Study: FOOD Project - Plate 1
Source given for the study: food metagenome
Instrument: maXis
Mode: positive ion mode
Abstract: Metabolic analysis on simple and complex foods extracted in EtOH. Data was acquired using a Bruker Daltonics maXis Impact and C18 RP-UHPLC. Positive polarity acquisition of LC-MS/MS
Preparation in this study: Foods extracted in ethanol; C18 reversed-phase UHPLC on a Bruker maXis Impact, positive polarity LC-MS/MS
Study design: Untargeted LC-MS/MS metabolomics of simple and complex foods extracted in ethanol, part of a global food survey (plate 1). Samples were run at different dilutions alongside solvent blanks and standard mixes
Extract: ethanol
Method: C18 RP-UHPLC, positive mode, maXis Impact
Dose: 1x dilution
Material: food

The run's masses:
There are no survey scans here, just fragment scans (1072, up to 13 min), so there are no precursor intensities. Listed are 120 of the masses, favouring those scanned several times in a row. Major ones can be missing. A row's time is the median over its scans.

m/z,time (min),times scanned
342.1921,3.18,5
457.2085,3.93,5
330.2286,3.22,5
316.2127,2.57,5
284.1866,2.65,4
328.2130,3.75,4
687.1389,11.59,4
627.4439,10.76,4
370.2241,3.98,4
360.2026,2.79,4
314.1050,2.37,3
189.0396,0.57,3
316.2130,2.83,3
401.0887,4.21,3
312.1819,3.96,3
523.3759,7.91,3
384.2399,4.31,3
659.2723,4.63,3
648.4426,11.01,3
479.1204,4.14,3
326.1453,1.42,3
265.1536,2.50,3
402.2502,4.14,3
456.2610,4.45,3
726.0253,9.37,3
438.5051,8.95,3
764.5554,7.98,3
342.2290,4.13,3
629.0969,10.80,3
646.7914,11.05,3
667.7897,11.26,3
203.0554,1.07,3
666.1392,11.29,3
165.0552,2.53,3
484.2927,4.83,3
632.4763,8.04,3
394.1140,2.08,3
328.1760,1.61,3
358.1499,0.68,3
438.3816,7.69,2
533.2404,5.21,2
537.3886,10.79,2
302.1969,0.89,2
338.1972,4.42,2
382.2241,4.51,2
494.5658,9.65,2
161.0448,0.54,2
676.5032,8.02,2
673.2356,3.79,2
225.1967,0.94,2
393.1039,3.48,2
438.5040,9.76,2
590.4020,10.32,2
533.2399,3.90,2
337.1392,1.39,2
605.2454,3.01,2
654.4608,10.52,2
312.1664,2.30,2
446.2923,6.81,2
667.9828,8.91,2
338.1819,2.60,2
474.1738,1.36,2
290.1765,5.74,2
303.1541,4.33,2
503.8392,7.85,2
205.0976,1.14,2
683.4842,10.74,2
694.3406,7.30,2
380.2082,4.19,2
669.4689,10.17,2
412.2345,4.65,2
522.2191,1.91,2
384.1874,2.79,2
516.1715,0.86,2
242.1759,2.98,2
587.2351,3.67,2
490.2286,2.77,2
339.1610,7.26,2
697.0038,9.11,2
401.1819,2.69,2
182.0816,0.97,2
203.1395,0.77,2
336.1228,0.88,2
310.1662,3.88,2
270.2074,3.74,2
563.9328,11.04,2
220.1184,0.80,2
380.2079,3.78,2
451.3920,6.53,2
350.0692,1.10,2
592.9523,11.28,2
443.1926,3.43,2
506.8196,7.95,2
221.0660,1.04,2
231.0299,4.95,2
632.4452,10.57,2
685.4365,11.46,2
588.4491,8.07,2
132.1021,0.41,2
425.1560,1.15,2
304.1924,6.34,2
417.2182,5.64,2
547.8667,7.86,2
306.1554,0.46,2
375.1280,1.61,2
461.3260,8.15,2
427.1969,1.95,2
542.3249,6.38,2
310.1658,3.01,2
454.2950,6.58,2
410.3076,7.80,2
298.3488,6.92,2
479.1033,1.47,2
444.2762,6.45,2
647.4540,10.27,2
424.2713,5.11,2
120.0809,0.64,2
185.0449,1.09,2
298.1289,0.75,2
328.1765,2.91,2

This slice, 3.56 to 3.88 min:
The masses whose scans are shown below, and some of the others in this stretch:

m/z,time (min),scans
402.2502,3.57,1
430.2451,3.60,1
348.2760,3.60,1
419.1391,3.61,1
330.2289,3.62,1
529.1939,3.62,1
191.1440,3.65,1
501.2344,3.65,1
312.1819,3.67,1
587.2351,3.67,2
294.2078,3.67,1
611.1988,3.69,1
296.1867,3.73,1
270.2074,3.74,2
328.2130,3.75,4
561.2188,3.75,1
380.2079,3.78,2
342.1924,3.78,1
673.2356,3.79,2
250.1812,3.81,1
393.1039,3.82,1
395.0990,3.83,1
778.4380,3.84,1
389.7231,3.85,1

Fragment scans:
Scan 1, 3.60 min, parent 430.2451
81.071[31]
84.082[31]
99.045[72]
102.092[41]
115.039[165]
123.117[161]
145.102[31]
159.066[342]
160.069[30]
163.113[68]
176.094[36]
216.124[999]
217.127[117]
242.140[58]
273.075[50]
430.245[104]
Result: [M+H]+ of C21H35NO8, probably COC(=O)CCC(=O)OCCN1C(C)(C)CC(OC(=O)CCC(=O)OC)CC1(C)C. Likely class: Carboxylic acids and derivatives.
Ranked candidates for C21H35NO8 [M+H]+: COC(=O)CCC(=O)OCCN1C(C)(C)CC(OC(=O)CCC(=O)OC)CC1(C)C, p=77%; none of these, p=23%
Peaks: 430.245 C21H36NO8+ (precursor); 242.140 C12H20NO4+; 216.124 C10H18NO4+; 163.113 C11H15O+; 159.066 C7H11O4+ from *CCOC(=O)CCC(=O)OC; 123.117 C9H15+; 115.039 C5H7O3+ from *C(=O)CCC(=O)OC; 102.092 C5H12NO+; 99.045 C5H7O2+

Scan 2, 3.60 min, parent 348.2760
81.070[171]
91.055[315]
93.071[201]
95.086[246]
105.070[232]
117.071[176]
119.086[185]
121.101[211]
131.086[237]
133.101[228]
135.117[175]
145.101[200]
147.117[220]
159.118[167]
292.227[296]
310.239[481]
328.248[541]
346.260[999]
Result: Ion formula probably C18H38NO5+.
Peaks: 159.118 C12H15+; 147.117 C11H15+; 145.101 C11H13+; 135.117 C10H15+; 133.101 C10H13+; 131.086 C10H11+; 121.101 C9H13+; 119.086 C9H11+; 117.071 C9H9+; 105.070 C8H9+; 95.086 C7H11+; 91.055 C7H7+; 81.070 C6H9+

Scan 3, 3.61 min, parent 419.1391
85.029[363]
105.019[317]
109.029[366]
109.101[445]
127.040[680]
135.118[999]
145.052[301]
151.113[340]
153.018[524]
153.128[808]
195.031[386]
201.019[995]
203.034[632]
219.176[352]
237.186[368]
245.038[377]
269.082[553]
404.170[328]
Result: By mass alone: 135.118 C10H15+, 127.040 C6H7O3+, 109.101 C8H13+, 105.019 C3H5O4+, 85.029 C4H5O2+. Candidate ion formulas, none certain: C20H24N2O6P+, score 0.15; C19H23N4O5S+, score 0.09. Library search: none.

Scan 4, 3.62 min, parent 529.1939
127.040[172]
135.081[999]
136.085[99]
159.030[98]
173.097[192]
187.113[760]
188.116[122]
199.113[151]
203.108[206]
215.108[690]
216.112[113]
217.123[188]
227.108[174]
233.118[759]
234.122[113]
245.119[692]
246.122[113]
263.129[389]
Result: The ion is C24H33O13+. Likely class: Prenol lipids.
Peaks: 263.129 C15H19O4+; 245.119 C15H17O3+; 233.118 C14H17O3+; 227.108 C15H15O2+; 217.123 C14H17O2+; 215.108 C14H15O2+; 203.108 C13H15O2+; 199.113 C14H15O+; 187.113 C13H15O+; 173.097 C12H13O+; 159.030 C6H7O5+; 135.081 C9H11O+; 127.040 C6H7O3+

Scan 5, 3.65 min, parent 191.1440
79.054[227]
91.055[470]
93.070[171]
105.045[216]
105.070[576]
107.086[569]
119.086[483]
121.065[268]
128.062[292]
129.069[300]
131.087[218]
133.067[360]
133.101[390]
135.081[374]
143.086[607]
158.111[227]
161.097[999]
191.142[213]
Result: The ion is C13H19O+.
Peaks: 191.142 C13H19O+ (precursor); 161.097 C11H13O+; 158.111 C12H14+•; 143.086 C11H11+; 135.081 C9H11O+; 133.101 C10H13+; 131.087 C10H11+; 121.065 C8H9O+; 119.086 C9H11+; 107.086 C8H11+; 105.070 C8H9+; 93.070 C7H9+; 91.055 C7H7+; 79.054 C6H7+

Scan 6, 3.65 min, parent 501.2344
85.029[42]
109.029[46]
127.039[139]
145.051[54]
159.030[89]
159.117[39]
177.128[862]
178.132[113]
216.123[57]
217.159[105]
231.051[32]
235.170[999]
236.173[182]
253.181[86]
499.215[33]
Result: Likely formula C24H36O11 ([M+H]+, ion C24H37O11+).
Peaks: 253.181 C15H25O3+; 235.170 C15H23O2+; 217.159 C15H21O+; 177.128 C12H17O+; 159.030 C6H7O5+; 145.051 C6H9O4+; 127.039 C6H7O3+; 109.029 C6H5O2+; 85.029 C4H5O2+

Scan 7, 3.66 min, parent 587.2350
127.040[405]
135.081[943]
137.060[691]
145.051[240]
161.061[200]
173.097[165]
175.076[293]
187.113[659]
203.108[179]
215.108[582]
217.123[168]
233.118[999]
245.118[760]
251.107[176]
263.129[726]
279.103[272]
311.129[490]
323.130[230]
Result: Likely formula C27H38O14 ([M+H]+, ion C27H39O14+).
Peaks: 311.129 C19H19O4+; 279.103 C18H15O3+; 263.129 C15H19O4+; 251.107 C17H15O2+; 245.118 C15H17O3+; 233.118 C14H17O3+; 217.123 C14H17O2+; 215.108 C14H15O2+; 203.108 C13H15O2+; 187.113 C13H15O+; 175.076 C11H11O2+; 173.097 C12H13O+; 161.061 C10H9O2+; 145.051 C6H9O4+; 137.060 C8H9O2+; 135.081 C9H11O+; 127.040 C6H7O3+

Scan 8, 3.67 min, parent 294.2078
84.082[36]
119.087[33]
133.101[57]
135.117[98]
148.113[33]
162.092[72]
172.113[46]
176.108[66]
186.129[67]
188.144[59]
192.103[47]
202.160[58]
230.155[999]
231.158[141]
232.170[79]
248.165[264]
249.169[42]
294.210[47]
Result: Likely formula C17H27NO3 ([M+H]+, ion C17H28NO3+).
Peaks: 294.210 C17H28NO3+ (precursor); 248.165 C15H22NO2+; 232.170 C15H22NO+; 230.155 C15H20NO+; 202.160 C14H20N+; 192.103 C11H14NO2+; 188.144 C13H18N+; 176.108 C11H14NO+; 162.092 C10H12NO+; 135.117 C10H15+; 133.101 C10H13+

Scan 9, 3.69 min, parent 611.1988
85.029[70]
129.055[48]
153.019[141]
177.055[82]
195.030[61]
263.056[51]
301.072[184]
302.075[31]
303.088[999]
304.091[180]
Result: Tentatively Hesperidin, COc1ccc(C2CC(=O)c3c(O)cc(OC4OC(COC5OC(C)C(O)C(O)C5O)C(O)C(O)C4O)cc3O2)cc1O or a related isomer (C28H34O15, [M+H]+). Likely class: Flavonoids.
Peaks: 303.088 C16H15O6+; 301.072 C16H13O6+; 263.056 C13H11O6+; 195.030 C9H7O5+; 177.055 C10H9O3+; 153.019 C7H5O4+; 129.055 C6H9O3+; 85.029 C4H5O2+

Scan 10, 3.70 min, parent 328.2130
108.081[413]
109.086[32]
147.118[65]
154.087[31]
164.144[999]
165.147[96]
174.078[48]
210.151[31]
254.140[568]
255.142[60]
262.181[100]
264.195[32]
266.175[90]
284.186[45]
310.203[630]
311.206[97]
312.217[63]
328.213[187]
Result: Ion formula probably C17H30NO5+.
Peaks: 328.213 C17H30NO5+ (precursor); 310.203 C17H28NO4+; 284.186 C15H26NO4+; 266.175 C15H24NO3+; 262.181 C16H24NO2+; 254.140 C13H20NO4+; 174.078 C7H12NO4+; 164.144 C11H18N+; 147.118 C11H15+; 108.081 C7H10N+

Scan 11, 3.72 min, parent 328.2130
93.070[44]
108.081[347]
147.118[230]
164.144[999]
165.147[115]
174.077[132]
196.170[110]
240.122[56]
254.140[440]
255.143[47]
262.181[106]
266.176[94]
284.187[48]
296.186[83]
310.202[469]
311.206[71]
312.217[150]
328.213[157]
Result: Ion formula probably C17H30NO5+.
Peaks: 328.213 C17H30NO5+ (precursor); 310.202 C17H28NO4+; 296.186 C16H26NO4+; 284.187 C15H26NO4+; 266.176 C15H24NO3+; 262.181 C16H24NO2+; 254.140 C13H20NO4+; 240.122 C12H18NO4+; 196.170 C12H22NO+; 174.077 C7H12NO4+; 164.144 C11H18N+; 147.118 C11H15+; 108.081 C7H10N+; 93.070 C7H9+

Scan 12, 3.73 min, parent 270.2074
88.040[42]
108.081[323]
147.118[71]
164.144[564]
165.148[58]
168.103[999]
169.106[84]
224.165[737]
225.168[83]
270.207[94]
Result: Likely formula C15H27NO3 ([M+H]+, ion C15H28NO3+). Likely class: Carboxylic acids and derivatives.
Peaks: 270.207 C15H28NO3+ (precursor); 224.165 C13H22NO2+; 168.103 C9H14NO2+; 164.144 C11H18N+; 147.118 C11H15+; 108.081 C7H10N+; 88.040 C3H6NO2+

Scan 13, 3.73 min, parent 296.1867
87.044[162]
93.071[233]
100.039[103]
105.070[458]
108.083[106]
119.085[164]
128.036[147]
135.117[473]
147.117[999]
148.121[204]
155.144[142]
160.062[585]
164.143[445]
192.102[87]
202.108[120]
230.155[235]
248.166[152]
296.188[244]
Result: Likely formula C16H25NO4 ([M+H]+, ion C16H26NO4+).
Peaks: 296.188 C16H26NO4+ (precursor); 248.166 C15H22NO2+; 230.155 C15H20NO+; 202.108 C9H16NO4+; 192.102 C11H14NO2+; 164.143 C11H18N+; 160.062 C6H10NO4+; 155.144 C10H19O+; 147.117 C11H15+; 135.117 C10H15+; 105.070 C8H9+; 100.039 C4H6NO2+; 93.071 C7H9+; 87.044 C4H7O2+

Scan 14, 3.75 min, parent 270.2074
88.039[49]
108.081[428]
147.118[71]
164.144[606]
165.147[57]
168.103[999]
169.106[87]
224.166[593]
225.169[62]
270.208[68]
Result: Likely formula C15H27NO3 ([M+H]+, ion C15H28NO3+).
Peaks: 270.208 C15H28NO3+ (precursor); 224.166 C13H22NO2+; 168.103 C9H14NO2+; 164.144 C11H18N+; 147.118 C11H15+; 108.081 C7H10N+; 88.039 C3H6NO2+

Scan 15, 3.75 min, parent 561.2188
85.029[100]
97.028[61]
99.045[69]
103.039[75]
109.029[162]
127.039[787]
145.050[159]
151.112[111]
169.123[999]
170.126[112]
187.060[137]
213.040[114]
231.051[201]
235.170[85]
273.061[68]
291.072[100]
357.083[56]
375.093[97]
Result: Likely formula C25H36O14 ([M+H]+, ion C25H37O14+).
Peaks: 375.093 C15H19O11+; 357.083 C15H17O10+; 291.072 C11H15O9+; 273.061 C11H13O8+; 235.170 C15H23O2+; 231.051 C9H11O7+; 213.040 C9H9O6+; 187.060 C8H11O5+; 169.123 C10H17O2+; 151.112 C10H15O+; 145.050 C6H9O4+; 127.039 C6H7O3+; 109.029 C6H5O2+; 103.039 C4H7O3+; 99.045 C5H7O2+; 97.028 C5H5O2+; 85.029 C4H5O2+

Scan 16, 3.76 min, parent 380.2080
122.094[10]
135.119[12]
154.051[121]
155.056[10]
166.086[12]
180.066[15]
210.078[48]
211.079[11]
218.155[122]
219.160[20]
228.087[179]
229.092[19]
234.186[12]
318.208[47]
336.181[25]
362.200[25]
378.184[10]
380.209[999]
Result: Ion formula probably C20H30NO6+.
Peaks: 380.209 C20H30NO6+ (precursor); 362.200 C20H28NO5+; 336.181 C18H26NO5+; 318.208 C19H28NO3+; 234.186 C15H24NO+; 228.087 C10H14NO5+; 218.155 C14H20NO+; 210.078 C10H12NO4+; 180.066 C9H10NO3+; 166.086 C9H12NO2+; 154.051 C7H8NO3+

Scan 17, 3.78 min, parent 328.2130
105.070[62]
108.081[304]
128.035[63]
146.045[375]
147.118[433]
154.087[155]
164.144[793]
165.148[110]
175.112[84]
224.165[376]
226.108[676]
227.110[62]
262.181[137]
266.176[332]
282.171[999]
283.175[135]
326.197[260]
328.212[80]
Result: Ion formula probably C17H30NO5+.
Peaks: 328.212 C17H30NO5+ (precursor); 282.171 C15H24NO4+; 266.176 C15H24NO3+; 262.181 C16H24NO2+; 226.108 C11H16NO4+; 224.165 C13H22NO2+; 175.112 C12H15O+; 164.144 C11H18N+; 154.087 C8H12NO2+; 147.118 C11H15+; 146.045 C5H8NO4+; 128.035 C5H6NO3+; 108.081 C7H10N+; 105.070 C8H9+

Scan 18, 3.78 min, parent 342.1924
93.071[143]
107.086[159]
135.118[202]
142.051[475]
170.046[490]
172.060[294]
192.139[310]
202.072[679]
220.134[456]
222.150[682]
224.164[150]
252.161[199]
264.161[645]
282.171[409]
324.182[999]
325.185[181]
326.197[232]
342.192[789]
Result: The ion is C17H28NO6+.
Peaks: 342.192 C17H28NO6+ (precursor); 324.182 C17H26NO5+; 282.171 C15H24NO4+; 264.161 C15H22NO3+; 252.161 C14H22NO3+; 224.164 C13H22NO2+; 222.150 C13H20NO2+; 220.134 C13H18NO2+; 202.072 C8H12NO5+; 192.139 C12H18NO+; 172.060 C7H10NO4+; 170.046 C7H8NO4+; 142.051 C6H8NO3+; 135.118 C10H15+; 107.086 C8H11+; 93.071 C7H9+

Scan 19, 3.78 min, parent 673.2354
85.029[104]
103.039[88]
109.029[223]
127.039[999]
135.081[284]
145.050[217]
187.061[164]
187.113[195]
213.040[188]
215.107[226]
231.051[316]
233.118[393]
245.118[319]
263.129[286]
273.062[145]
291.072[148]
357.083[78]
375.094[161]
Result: Likely formula C30H40O17 ([M+H]+, ion C30H41O17+).
Peaks: 375.094 C15H19O11+; 357.083 C15H17O10+; 291.072 C11H15O9+; 273.062 C11H13O8+; 263.129 C15H19O4+; 245.118 C15H17O3+; 233.118 C14H17O3+; 231.051 C9H11O7+; 215.107 C14H15O2+; 213.040 C9H9O6+; 187.113 C13H15O+; 187.061 C8H11O5+; 145.050 C6H9O4+; 135.081 C9H11O+; 127.039 C6H7O3+; 109.029 C6H5O2+; 103.039 C4H7O3+; 85.029 C4H5O2+

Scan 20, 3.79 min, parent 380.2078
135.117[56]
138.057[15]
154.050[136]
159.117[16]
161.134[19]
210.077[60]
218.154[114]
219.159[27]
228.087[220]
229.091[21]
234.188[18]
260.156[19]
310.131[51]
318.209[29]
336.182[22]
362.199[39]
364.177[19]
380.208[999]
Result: Ion formula probably C20H30NO6+.
Peaks: 380.208 C20H30NO6+ (precursor); 364.177 C19H26NO6+; 362.199 C20H28NO5+; 336.182 C18H26NO5+; 318.209 C19H28NO3+; 310.131 C15H20NO6+; 228.087 C10H14NO5+; 218.154 C14H20NO+; 210.077 C10H12NO4+; 161.134 C12H17+; 159.117 C12H15+; 154.050 C7H8NO3+; 138.057 C7H8NO2+; 135.117 C10H15+

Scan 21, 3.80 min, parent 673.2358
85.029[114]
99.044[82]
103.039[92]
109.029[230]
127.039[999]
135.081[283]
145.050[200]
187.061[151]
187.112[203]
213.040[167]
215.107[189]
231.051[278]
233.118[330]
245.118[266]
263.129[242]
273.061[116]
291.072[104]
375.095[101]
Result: Likely formula C30H40O17 ([M+H]+, ion C30H41O17+).
Peaks: 375.095 C15H19O11+; 291.072 C11H15O9+; 273.061 C11H13O8+; 263.129 C15H19O4+; 245.118 C15H17O3+; 233.118 C14H17O3+; 231.051 C9H11O7+; 215.107 C14H15O2+; 213.040 C9H9O6+; 187.112 C13H15O+; 187.061 C8H11O5+; 145.050 C6H9O4+; 135.081 C9H11O+; 127.039 C6H7O3+; 109.029 C6H5O2+; 103.039 C4H7O3+; 99.044 C5H7O2+; 85.029 C4H5O2+

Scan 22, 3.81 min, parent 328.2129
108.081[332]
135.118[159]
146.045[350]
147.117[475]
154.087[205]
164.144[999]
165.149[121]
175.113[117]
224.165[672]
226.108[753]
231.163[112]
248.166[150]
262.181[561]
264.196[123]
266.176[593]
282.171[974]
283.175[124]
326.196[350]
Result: Ion formula probably C17H30NO5+.
Peaks: 282.171 C15H24NO4+; 266.176 C15H24NO3+; 264.196 C16H26NO2+; 262.181 C16H24NO2+; 248.166 C15H22NO2+; 231.163 C15H21NO+•; 226.108 C11H16NO4+; 224.165 C13H22NO2+; 175.113 C12H15O+; 164.144 C11H18N+; 154.087 C8H12NO2+; 147.117 C11H15+; 146.045 C5H8NO4+; 135.118 C10H15+; 108.081 C7H10N+

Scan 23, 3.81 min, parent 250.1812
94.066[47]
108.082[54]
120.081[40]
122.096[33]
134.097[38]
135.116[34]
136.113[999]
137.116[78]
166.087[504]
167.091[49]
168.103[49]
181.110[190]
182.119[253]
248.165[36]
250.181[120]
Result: Likely formula C15H23NO2 ([M+H]+, ion C15H24NO2+).
Peaks: 250.181 C15H24NO2+ (precursor); 182.119 C10H16NO2+; 181.110 C10H15NO2+•; 168.103 C9H14NO2+; 166.087 C9H12NO2+; 136.113 C9H14N+; 120.081 C8H10N+; 108.082 C7H10N+; 94.066 C6H8N+

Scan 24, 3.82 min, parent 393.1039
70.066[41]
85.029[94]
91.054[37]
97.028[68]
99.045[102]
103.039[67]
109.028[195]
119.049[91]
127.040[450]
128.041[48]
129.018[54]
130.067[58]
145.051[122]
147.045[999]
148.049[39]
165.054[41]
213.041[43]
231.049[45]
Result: By mass alone: 127.040 C6H7O3+, 103.039 C4H7O3+, 85.029 C4H5O2+. Candidate ion formulas, none certain: C14H18N4NaO8+, score 0.08. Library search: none.

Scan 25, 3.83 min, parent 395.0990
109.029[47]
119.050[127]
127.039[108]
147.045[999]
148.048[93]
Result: Ion formula probably C18H19O10+.
Peaks: 147.045 C9H7O2+; 127.039 C6H7O3+; 119.050 C8H7O+; 109.029 C6H5O2+

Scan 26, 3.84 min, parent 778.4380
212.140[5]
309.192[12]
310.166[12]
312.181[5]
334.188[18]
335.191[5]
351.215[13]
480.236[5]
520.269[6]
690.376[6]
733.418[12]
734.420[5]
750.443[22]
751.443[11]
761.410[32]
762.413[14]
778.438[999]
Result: Likely formula C38H55N11O7 ([M+H]+, ion C38H56N11O7+). Likely class: Carboxylic acids and derivatives.
Peaks: 778.438 C38H56N11O7+ (precursor); 761.410 C38H53N10O7+; 750.443 C37H56N11O6+; 733.418 C37H53N10O6+; 690.376 C35H48N9O6+; 212.140 C10H18N3O2+

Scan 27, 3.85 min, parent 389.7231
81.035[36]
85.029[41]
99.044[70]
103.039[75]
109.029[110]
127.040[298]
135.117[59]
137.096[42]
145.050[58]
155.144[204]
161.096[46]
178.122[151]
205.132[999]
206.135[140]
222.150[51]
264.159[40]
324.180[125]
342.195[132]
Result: By mass alone: 155.144 C10H19O+, 135.117 C10H15+, 103.039 C4H7O3+. No formula scored well. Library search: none.

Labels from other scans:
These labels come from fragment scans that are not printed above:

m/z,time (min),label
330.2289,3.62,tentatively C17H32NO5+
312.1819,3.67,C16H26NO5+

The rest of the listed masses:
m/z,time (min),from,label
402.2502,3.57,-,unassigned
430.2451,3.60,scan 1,"likely COC(=O)CCC(=O)OCCN1C(C)(C)CC(OC(=O)CCC(=O)OC)CC1(C)C, C21H35NO8 [M+H]+, usually a lab contaminant"
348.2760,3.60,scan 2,tentatively C18H38NO5+
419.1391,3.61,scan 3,unassigned
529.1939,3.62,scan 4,C24H33O13+
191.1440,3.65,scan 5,C13H19O+
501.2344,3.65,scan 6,probably C24H36O11 [M+H]+
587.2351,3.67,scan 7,probably C27H38O14 [M+H]+
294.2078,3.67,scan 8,probably C17H27NO3 [M+H]+
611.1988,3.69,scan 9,"tentatively Hesperidin or an isomer, C28H34O15 [M+H]+"
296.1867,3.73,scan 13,probably C16H25NO4 [M+H]+
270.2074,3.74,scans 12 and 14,probably C15H27NO3 [M+H]+
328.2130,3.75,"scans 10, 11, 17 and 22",tentatively C17H30NO5+
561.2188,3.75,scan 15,probably C25H36O14 [M+H]+
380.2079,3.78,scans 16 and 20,tentatively C20H30NO6+
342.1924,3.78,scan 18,C17H28NO6+
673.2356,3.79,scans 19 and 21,probably C30H40O17 [M+H]+
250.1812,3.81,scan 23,probably C15H23NO2 [M+H]+
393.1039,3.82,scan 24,unassigned
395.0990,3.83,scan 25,tentatively C18H19O10+
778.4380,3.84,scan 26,probably C38H55N11O7 [M+H]+
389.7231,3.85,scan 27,unassigned